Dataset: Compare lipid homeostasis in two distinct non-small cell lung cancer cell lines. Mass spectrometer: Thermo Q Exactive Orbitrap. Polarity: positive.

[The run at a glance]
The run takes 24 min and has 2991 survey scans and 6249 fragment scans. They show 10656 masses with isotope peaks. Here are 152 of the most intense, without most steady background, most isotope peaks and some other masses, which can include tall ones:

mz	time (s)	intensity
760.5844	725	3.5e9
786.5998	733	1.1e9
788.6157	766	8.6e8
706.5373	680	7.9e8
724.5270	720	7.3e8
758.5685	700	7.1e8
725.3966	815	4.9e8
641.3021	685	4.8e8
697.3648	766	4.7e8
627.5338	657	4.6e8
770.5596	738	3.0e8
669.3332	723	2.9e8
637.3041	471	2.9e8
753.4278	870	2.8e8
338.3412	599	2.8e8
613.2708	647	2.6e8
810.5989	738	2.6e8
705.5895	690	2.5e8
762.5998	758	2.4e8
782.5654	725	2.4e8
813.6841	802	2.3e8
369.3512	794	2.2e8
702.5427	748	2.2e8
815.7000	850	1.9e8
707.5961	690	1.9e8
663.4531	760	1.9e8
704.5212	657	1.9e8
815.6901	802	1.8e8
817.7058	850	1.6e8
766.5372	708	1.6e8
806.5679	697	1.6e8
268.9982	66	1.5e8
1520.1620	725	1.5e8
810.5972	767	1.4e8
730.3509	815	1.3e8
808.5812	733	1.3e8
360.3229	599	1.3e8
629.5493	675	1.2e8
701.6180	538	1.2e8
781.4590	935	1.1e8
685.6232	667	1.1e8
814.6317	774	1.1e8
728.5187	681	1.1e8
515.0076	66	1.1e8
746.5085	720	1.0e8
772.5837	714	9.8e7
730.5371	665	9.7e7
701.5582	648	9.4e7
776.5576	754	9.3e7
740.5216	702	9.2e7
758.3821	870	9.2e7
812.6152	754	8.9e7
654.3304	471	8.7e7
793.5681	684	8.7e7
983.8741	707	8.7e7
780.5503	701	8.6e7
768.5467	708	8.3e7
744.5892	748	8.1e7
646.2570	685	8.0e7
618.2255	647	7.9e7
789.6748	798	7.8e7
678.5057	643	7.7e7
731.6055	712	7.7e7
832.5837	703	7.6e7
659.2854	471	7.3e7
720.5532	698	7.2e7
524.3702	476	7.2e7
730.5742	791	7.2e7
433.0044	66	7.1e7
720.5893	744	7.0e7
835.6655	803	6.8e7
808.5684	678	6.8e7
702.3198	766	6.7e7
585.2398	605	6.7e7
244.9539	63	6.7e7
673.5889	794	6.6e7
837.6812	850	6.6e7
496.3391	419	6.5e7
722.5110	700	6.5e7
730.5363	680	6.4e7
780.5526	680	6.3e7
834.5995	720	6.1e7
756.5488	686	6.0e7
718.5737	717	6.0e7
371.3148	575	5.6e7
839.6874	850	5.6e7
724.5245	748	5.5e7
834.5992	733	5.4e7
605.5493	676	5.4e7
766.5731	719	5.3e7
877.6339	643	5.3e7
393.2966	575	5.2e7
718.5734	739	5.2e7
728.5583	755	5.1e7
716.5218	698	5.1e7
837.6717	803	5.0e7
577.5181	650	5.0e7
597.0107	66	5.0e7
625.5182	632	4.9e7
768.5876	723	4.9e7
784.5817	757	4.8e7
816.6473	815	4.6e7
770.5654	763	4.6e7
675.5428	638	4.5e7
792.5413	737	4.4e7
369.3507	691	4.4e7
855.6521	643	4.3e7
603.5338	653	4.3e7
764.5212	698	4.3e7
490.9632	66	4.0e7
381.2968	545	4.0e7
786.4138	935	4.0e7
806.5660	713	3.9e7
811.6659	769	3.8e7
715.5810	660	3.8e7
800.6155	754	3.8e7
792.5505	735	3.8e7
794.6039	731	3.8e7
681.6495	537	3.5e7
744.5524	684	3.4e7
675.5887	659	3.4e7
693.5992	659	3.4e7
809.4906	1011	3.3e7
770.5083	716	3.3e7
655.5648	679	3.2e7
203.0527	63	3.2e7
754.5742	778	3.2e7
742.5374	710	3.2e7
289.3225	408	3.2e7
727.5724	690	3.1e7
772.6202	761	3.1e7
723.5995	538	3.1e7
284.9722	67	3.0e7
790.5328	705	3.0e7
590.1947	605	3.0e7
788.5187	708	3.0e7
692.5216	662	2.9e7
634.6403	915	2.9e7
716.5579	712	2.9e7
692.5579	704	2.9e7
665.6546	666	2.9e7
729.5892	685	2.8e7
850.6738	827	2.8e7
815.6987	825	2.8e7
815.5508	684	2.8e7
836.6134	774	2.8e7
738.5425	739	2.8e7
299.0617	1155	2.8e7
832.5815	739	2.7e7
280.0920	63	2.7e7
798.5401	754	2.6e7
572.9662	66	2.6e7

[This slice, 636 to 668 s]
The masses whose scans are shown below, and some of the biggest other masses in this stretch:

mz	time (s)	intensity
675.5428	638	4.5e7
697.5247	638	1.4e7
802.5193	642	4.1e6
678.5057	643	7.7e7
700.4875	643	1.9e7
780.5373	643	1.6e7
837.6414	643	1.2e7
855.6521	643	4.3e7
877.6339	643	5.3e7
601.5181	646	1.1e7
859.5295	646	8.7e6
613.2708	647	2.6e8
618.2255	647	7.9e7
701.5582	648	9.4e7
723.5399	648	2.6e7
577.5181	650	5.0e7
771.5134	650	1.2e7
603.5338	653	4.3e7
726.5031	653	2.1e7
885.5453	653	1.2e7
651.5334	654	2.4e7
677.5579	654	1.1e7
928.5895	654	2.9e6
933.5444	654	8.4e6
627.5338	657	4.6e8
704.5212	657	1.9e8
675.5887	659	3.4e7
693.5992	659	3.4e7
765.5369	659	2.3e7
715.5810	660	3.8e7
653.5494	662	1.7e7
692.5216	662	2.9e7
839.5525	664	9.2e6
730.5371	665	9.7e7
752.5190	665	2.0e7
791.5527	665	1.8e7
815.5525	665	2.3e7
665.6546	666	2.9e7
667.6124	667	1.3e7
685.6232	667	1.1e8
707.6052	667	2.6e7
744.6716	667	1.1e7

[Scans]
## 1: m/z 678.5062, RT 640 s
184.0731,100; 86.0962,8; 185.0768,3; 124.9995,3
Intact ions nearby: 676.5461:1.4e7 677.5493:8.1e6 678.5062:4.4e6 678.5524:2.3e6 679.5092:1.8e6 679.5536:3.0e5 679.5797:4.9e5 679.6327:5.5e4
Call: [M+H]+ of PC 28:0, C36H72NO8P (rule-based lipid annotation).
Annotated peaks: m/z 184.0731 C5H15NO4P+; m/z 86.0962 C5H12N+

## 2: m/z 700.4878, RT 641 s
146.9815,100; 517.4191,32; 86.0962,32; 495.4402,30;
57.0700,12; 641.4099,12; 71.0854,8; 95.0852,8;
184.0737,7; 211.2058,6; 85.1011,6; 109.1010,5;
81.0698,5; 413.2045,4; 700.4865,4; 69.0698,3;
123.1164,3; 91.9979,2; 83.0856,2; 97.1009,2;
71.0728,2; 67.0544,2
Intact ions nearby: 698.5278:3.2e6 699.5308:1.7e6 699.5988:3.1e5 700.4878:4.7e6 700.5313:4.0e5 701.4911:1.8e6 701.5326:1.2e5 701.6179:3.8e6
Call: Elutes with scan 1, and together they fit one molecule, C36H72NO8P, as [M+H]+ there and [M+Na]+ here. [M+Na]+ of PC 28:0, C36H72NO8P. (p = 0.94).
Annotated peaks: m/z 700.4865 C36H72NNaO8P+ (precursor); m/z 495.4402 C31H59O4+; m/z 413.2045 C19H35NaO6P+; m/z 211.2058 C14H27O+; m/z 146.9815 C2H5NaO4P+; m/z 109.1010 C8H13+; m/z 95.0852 C7H11+; m/z 86.0962 C5H12N+; m/z 85.1011 C6H13+; m/z 81.0698 C6H9+; m/z 71.0854 C5H11+; m/z 57.0700 C4H9+

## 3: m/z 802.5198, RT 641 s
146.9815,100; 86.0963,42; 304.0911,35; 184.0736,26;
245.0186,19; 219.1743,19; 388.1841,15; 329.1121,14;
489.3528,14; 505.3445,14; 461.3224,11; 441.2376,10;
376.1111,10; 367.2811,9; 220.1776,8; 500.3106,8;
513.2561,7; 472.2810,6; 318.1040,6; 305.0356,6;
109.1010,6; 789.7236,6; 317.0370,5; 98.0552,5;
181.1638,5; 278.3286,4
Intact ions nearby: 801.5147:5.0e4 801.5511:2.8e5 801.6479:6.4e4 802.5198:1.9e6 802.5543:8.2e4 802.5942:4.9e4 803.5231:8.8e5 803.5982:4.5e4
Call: Fragments with one fitting formula: 109.1010 C8H13+, 86.0963 C5H12N+.

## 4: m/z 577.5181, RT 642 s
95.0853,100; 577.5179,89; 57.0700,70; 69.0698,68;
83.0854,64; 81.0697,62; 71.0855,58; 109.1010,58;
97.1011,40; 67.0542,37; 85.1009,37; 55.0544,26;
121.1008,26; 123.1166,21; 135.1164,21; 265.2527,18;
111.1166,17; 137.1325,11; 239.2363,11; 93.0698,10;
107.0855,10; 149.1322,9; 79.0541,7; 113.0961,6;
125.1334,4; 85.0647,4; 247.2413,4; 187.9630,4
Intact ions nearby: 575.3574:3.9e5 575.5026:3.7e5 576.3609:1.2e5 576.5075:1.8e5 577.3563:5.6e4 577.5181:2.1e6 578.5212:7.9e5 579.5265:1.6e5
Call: Ion formula C37H69O4+; adduct and structure open. (p = 1.00).
Annotated peaks: m/z 577.5179 C37H69O4+ (precursor); m/z 265.2527 C18H33O+; m/z 239.2363 C16H31O+; m/z 149.1322 C11H17+; m/z 137.1325 C10H17+; m/z 135.1164 C10H15+; m/z 123.1166 C9H15+; m/z 121.1008 C9H13+; m/z 113.0961 C7H13O+; m/z 111.1166 C8H15+; m/z 109.1010 C8H13+; m/z 107.0855 C8H11+; m/z 97.1011 C7H13+; m/z 95.0853 C7H11+; m/z 93.0698 C7H9+; m/z 85.1009 C6H13+; m/z 83.0854 C6H11+; m/z 81.0697 C6H9+; m/z 79.0541 C6H7+; m/z 71.0855 C5H11+; m/z 69.0698 C5H9+; m/z 67.0542 C5H7+; m/z 57.0700 C4H9+; m/z 55.0544 C4H7+

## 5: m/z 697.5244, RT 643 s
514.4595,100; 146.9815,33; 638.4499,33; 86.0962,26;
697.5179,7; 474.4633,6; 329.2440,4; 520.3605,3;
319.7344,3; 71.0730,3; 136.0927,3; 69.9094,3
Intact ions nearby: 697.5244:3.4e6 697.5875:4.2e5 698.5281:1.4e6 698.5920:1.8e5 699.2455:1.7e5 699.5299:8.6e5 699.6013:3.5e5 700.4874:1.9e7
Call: [M+Na]+ of SM 32:1;O2, C37H75N2O6P. (p = 0.97).
Annotated peaks: m/z 697.5179 C37H75N2NaO6P+ (precursor); m/z 638.4499 C34H66NNaO6P+ loss of C3H9N; m/z 474.4633 C30H61NNaO+; m/z 146.9815 C2H5NaO4P+; m/z 86.0962 C5H12N+

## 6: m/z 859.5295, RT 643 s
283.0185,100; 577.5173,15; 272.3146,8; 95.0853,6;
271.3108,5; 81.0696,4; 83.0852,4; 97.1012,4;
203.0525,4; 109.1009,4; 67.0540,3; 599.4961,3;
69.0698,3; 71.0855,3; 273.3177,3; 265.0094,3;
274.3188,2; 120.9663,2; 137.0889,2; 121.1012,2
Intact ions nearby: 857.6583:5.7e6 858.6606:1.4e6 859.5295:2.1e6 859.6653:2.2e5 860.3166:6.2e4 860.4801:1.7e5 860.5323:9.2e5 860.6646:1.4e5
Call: Likely formula C43H81O13P ([M+Na]+, ion C43H81NaO13P+). (p = 0.94). Likely class: Glycerophospholipids.
Annotated peaks: m/z 283.0185 C6H13NaO9P+; m/z 95.0853 C7H11+; m/z 83.0852 C6H11+; m/z 81.0696 C6H9+

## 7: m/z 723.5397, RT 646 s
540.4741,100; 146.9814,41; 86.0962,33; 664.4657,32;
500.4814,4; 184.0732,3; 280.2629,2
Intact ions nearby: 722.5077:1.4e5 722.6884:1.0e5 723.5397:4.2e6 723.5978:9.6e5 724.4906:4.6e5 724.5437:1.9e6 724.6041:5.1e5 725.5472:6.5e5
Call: [M+Na]+ of SM 34:2;O2, C39H77N2O6P. (p = 0.99).
Annotated peaks: m/z 664.4657 C36H68NNaO6P+ loss of C3H9N; m/z 540.4741 C34H63NNaO2+ loss of C5H14NO4P; m/z 500.4814 C34H62NO+; m/z 146.9814 C2H5NaO4P+; m/z 86.0962 C5H12N+

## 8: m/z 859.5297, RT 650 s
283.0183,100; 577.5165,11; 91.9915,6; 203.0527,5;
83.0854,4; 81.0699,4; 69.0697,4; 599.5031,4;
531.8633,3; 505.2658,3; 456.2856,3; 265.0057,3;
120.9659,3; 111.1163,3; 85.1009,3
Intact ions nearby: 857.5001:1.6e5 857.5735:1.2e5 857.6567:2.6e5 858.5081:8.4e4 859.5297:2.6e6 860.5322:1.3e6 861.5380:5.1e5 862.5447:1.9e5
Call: Likely formula C43H81O13P ([M+Na]+, ion C43H81NaO13P+). (p = 0.93).
Annotated peaks: m/z 283.0183 C6H13NaO9P+; m/z 203.0527 C6H12NaO6+; m/z 83.0854 C6H11+

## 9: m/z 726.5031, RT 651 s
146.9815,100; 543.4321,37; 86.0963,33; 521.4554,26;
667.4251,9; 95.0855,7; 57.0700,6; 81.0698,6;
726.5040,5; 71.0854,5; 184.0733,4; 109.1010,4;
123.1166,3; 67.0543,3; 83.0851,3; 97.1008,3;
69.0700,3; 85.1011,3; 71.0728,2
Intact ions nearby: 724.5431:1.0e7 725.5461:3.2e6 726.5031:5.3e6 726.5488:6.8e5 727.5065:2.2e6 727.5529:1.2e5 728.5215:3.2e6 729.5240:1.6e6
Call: [M+Na]+ of PC 30:1, C38H74NO8P. (p = 0.97).
Annotated peaks: m/z 726.5040 C38H74NNaO8P+ (precursor); m/z 521.4554 C33H61O4+; m/z 146.9815 C2H5NaO4P+; m/z 95.0855 C7H11+; m/z 86.0963 C5H12N+; m/z 81.0698 C6H9+; m/z 71.0854 C5H11+; m/z 57.0700 C4H9+

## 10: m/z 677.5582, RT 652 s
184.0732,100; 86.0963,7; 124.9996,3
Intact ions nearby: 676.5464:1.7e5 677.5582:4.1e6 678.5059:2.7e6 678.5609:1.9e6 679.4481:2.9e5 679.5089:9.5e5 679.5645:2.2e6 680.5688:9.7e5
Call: Level 3: SM 32:0;O2 | C37H77N2O6P | [M+H]+.
Annotated peaks: m/z 184.0732 C5H15NO4P+; m/z 86.0963 C5H12N+

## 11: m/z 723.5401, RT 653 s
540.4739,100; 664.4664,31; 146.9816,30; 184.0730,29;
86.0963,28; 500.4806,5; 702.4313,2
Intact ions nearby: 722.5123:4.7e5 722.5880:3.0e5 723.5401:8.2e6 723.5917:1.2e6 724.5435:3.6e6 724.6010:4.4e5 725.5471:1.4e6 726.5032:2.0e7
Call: [M+Na]+ of SM 34:2;O2, C39H77N2O6P. (p = 0.97).
Annotated peaks: m/z 664.4664 C36H68NNaO6P+ loss of C3H9N; m/z 540.4739 C34H63NNaO2+ loss of C5H14NO4P; m/z 146.9816 C2H5NaO4P+; m/z 86.0963 C5H12N+

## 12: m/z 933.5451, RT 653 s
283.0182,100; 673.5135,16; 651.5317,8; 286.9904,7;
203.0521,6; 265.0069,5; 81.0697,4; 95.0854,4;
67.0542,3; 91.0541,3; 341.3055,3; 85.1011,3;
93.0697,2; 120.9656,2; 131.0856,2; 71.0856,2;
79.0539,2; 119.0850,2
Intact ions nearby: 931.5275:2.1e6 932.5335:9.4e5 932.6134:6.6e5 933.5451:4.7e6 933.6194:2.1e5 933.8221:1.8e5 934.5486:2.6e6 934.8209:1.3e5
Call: [M+Na]+ of PI 40:6, C49H83O13P. (p = 0.94).
Annotated peaks: m/z 283.0182 C6H13NaO9P+; m/z 203.0521 C6H12NaO6+

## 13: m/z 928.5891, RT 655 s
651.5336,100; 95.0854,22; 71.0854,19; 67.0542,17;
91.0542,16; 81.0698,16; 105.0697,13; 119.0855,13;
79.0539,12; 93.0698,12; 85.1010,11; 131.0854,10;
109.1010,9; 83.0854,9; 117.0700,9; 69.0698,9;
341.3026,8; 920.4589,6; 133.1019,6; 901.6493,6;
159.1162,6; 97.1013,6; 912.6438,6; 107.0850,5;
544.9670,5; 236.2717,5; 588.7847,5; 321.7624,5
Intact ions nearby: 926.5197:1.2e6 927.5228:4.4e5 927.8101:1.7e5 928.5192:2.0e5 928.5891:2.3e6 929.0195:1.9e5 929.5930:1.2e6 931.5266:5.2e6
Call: Appears at about the same time as scan 12, and together they fit one molecule, C49H83O13P, as [M+Na]+ there and [M+NH4]+ here. phosphatidylinositol; PI 40:6; C49H83O13P; [M+NH4]+.
Annotated peaks: m/z 159.1162 C12H15+; m/z 133.1019 C10H13+; m/z 131.0854 C10H11+; m/z 119.0855 C9H11+; m/z 117.0700 C9H9+; m/z 109.1010 C8H13+; m/z 107.0850 C8H11+; m/z 105.0697 C8H9+; m/z 97.1013 C7H13+; m/z 95.0854 C7H11+; m/z 93.0698 C7H9+; m/z 91.0542 C7H7+; m/z 85.1010 C6H13+; m/z 83.0854 C6H11+; m/z 81.0698 C6H9+; m/z 79.0539 C6H7+; m/z 71.0854 C5H11+; m/z 69.0698 C5H9+; m/z 67.0542 C5H7+

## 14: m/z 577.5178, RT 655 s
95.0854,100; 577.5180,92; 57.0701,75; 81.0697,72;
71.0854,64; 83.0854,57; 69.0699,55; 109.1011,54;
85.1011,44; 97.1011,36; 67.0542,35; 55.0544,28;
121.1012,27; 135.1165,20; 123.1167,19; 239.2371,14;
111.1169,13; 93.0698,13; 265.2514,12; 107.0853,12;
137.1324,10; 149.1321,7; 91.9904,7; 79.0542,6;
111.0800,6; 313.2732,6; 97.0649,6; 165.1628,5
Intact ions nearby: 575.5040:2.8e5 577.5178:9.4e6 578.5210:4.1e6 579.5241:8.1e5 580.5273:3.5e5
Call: Ion formula C37H69O4+; adduct and structure open. (p = 1.00).
Annotated peaks: m/z 577.5180 C37H69O4+ (precursor); m/z 313.2732 C19H37O3+; m/z 265.2514 C18H33O+; m/z 239.2371 C16H31O+; m/z 165.1628 C12H21+; m/z 149.1321 C11H17+; m/z 137.1324 C10H17+; m/z 135.1165 C10H15+; m/z 123.1167 C9H15+; m/z 121.1012 C9H13+; m/z 111.1169 C8H15+; m/z 111.0800 C7H11O+; m/z 109.1011 C8H13+; m/z 107.0853 C8H11+; m/z 97.1011 C7H13+; m/z 97.0649 C6H9O+; m/z 95.0854 C7H11+; m/z 93.0698 C7H9+; m/z 85.1011 C6H13+; m/z 83.0854 C6H11+; m/z 81.0697 C6H9+; m/z 79.0542 C6H7+; m/z 71.0854 C5H11+; m/z 69.0699 C5H9+; m/z 67.0542 C5H7+; m/z 57.0701 C4H9+; m/z 55.0544 C4H7+

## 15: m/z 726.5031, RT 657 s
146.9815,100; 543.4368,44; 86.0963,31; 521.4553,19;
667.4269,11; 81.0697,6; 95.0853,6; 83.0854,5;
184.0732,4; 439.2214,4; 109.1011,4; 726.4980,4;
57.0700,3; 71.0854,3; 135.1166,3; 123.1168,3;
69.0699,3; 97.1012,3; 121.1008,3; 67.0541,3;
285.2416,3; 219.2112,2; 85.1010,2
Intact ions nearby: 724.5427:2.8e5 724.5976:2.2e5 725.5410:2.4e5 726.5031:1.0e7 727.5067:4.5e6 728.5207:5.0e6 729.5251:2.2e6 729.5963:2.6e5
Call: [M+Na]+ of PC 30:1, C38H74NO8P. (p = 0.92).
Annotated peaks: m/z 726.4980 C38H74NNaO8P+ (precursor); m/z 543.4368 C33H60NaO4+ loss of C5H14NO4P; m/z 521.4553 C33H61O4+; m/z 439.2214 C21H37NaO6P+; m/z 146.9815 C2H5NaO4P+; m/z 95.0853 C7H11+; m/z 86.0963 C5H12N+; m/z 83.0854 C6H11+; m/z 81.0697 C6H9+

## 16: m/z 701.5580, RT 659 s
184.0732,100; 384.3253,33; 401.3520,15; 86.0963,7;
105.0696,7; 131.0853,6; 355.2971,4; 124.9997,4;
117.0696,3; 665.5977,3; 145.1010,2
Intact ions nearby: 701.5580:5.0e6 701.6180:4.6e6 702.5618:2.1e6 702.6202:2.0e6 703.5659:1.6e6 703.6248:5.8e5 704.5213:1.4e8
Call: This mass peaks at the same time as that of scan 7, and together they fit one molecule, C39H77N2O6P, as [M+Na]+ there and [M+H]+ here. Lipid: SM 34:2;O2 (C39H77N2O6P, [M+H]+).
Annotated peaks: m/z 384.3253 C26H42NO+; m/z 184.0732 C5H15NO4P+; m/z 131.0853 C10H11+; m/z 105.0696 C8H9+; m/z 86.0963 C5H12N+

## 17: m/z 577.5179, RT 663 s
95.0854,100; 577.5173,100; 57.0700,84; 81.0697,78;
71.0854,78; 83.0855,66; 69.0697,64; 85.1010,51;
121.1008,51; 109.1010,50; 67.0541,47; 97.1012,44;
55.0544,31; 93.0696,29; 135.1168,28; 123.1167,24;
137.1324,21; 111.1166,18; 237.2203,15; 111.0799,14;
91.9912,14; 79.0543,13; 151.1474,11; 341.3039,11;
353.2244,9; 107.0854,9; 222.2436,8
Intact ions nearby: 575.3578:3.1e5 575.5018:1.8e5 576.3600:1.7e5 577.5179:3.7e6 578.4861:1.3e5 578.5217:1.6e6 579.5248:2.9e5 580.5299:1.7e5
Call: Ion formula C37H69O4+; adduct and structure open. (p = 1.00).
Annotated peaks: m/z 577.5173 C37H69O4+ (precursor); m/z 341.3039 C21H41O3+; m/z 237.2203 C16H29O+; m/z 151.1474 C11H19+; m/z 137.1324 C10H17+; m/z 135.1168 C10H15+; m/z 123.1167 C9H15+; m/z 121.1008 C9H13+; m/z 111.1166 C8H15+; m/z 111.0799 C7H11O+; m/z 109.1010 C8H13+; m/z 107.0854 C8H11+; m/z 97.1012 C7H13+; m/z 95.0854 C7H11+; m/z 93.0696 C7H9+; m/z 85.1010 C6H13+; m/z 83.0855 C6H11+; m/z 81.0697 C6H9+; m/z 79.0543 C6H7+; m/z 71.0854 C5H11+; m/z 69.0697 C5H9+; m/z 67.0541 C5H7+; m/z 57.0700 C4H9+; m/z 55.0544 C4H7+

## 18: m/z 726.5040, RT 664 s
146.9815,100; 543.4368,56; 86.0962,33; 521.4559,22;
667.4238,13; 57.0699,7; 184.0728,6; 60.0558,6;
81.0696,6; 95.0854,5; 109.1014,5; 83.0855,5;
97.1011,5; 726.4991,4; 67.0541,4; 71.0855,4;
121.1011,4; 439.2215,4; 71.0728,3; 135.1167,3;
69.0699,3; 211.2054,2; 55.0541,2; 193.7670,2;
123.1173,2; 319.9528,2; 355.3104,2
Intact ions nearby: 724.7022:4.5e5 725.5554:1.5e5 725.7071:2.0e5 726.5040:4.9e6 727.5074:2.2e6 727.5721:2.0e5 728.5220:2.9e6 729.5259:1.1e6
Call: [M+Na]+ of PC 30:1, C38H74NO8P. (p = 0.96).
Annotated peaks: m/z 726.4991 C38H74NNaO8P+ (precursor); m/z 543.4368 C33H60NaO4+ loss of C5H14NO4P; m/z 521.4559 C33H61O4+; m/z 146.9815 C2H5NaO4P+; m/z 109.1014 C8H13+; m/z 97.1011 C7H13+; m/z 95.0854 C7H11+; m/z 86.0962 C5H12N+; m/z 83.0855 C6H11+; m/z 81.0696 C6H9+; m/z 71.0855 C5H11+; m/z 67.0541 C5H7+; m/z 57.0699 C4H9+

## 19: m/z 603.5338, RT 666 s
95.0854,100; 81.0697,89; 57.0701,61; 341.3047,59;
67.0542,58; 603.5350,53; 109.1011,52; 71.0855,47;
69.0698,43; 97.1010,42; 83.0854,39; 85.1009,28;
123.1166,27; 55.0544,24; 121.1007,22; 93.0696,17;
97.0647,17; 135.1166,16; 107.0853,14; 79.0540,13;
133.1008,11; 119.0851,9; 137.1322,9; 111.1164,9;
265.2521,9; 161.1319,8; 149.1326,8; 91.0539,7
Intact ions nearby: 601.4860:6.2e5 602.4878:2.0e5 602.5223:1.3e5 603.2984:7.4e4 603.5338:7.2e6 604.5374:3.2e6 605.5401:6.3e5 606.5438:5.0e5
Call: Ion formula C39H71O4+; adduct and structure open. (p = 1.00).
Annotated peaks: m/z 603.5350 C39H71O4+ (precursor); m/z 341.3047 C21H41O3+; m/z 265.2521 C18H33O+; m/z 161.1319 C12H17+; m/z 149.1326 C11H17+; m/z 137.1322 C10H17+; m/z 135.1166 C10H15+; m/z 133.1008 C10H13+; m/z 123.1166 C9H15+; m/z 121.1007 C9H13+; m/z 119.0851 C9H11+; m/z 111.1164 C8H15+; m/z 109.1011 C8H13+; m/z 107.0853 C8H11+; m/z 97.1010 C7H13+; m/z 97.0647 C6H9O+; m/z 95.0854 C7H11+; m/z 93.0696 C7H9+; m/z 91.0539 C7H7+; m/z 85.1009 C6H13+; m/z 83.0854 C6H11+; m/z 81.0697 C6H9+; m/z 79.0540 C6H7+; m/z 71.0855 C5H11+; m/z 69.0698 C5H9+; m/z 67.0542 C5H7+; m/z 57.0701 C4H9+; m/z 55.0544 C4H7+

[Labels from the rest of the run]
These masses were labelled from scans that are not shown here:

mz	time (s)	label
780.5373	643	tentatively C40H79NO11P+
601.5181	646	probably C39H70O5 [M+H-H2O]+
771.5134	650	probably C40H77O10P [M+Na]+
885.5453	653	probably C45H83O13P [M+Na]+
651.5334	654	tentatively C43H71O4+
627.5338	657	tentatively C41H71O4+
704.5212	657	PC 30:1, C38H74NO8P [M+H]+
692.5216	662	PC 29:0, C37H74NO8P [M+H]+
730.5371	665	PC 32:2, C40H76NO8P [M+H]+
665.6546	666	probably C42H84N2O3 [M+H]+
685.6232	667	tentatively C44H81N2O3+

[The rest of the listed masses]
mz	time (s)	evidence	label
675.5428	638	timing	probably [M+H]+ of the molecule that gives 697.5247 (SM 32:1;O2)
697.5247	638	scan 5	SM 32:1;O2, C37H75N2O6P [M+Na]+
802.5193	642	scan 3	no label
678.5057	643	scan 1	PC 28:0, C36H72NO8P [M+H]+
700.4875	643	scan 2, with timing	probably [M+Na]+ of the molecule that gives 678.5057 (PC 28:0)
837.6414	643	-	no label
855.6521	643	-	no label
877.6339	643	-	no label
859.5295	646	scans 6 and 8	probably C43H81O13P [M+Na]+
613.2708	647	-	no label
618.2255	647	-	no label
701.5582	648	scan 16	SM 34:2;O2, C39H77N2O6P [M+H]+
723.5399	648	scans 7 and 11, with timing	probably [M+Na]+ of the molecule that gives 701.5582 (SM 34:2;O2)
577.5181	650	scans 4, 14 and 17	C37H69O4+
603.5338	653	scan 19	C39H71O4+
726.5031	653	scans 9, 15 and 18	PC 30:1, C38H74NO8P [M+Na]+
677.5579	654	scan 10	SM 32:0;O2, C37H77N2O6P [M+H]+
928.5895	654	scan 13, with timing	probably [M+NH4]+ of the molecule that gives 933.5444 (PI 40:6)
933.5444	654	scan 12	PI 40:6, C49H83O13P [M+Na]+
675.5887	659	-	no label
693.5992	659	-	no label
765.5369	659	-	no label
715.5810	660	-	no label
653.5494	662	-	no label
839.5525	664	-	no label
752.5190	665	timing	probably [M+Na]+ of the molecule that gives 730.5371 (PC 32:2)
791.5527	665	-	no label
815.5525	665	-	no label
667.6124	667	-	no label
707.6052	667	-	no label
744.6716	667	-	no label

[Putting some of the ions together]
- At 638 s, 2 masses probably come from one molecule, SM 32:1;O2 (C37H75N2O6P): 697.5247 [M+Na]+ and 675.5428 [M+H]+.
- At 643 s, 2 masses probably come from one molecule, PC 28:0 (C36H72NO8P): 678.5057 [M+H]+ and 700.4875 [M+Na]+.
- At 648 s, 2 masses probably come from one molecule, SM 34:2;O2 (C39H77N2O6P): 701.5582 [M+H]+ and 723.5399 [M+Na]+.
- At 654 s, 2 masses probably come from one molecule, PI 40:6 (C49H83O13P): 933.5444 [M+Na]+ and 928.5895 [M+NH4]+.
- At 665 s, 2 masses probably come from one molecule, PC 32:2 (C40H76NO8P): 730.5371 [M+H]+ and 752.5190 [M+Na]+.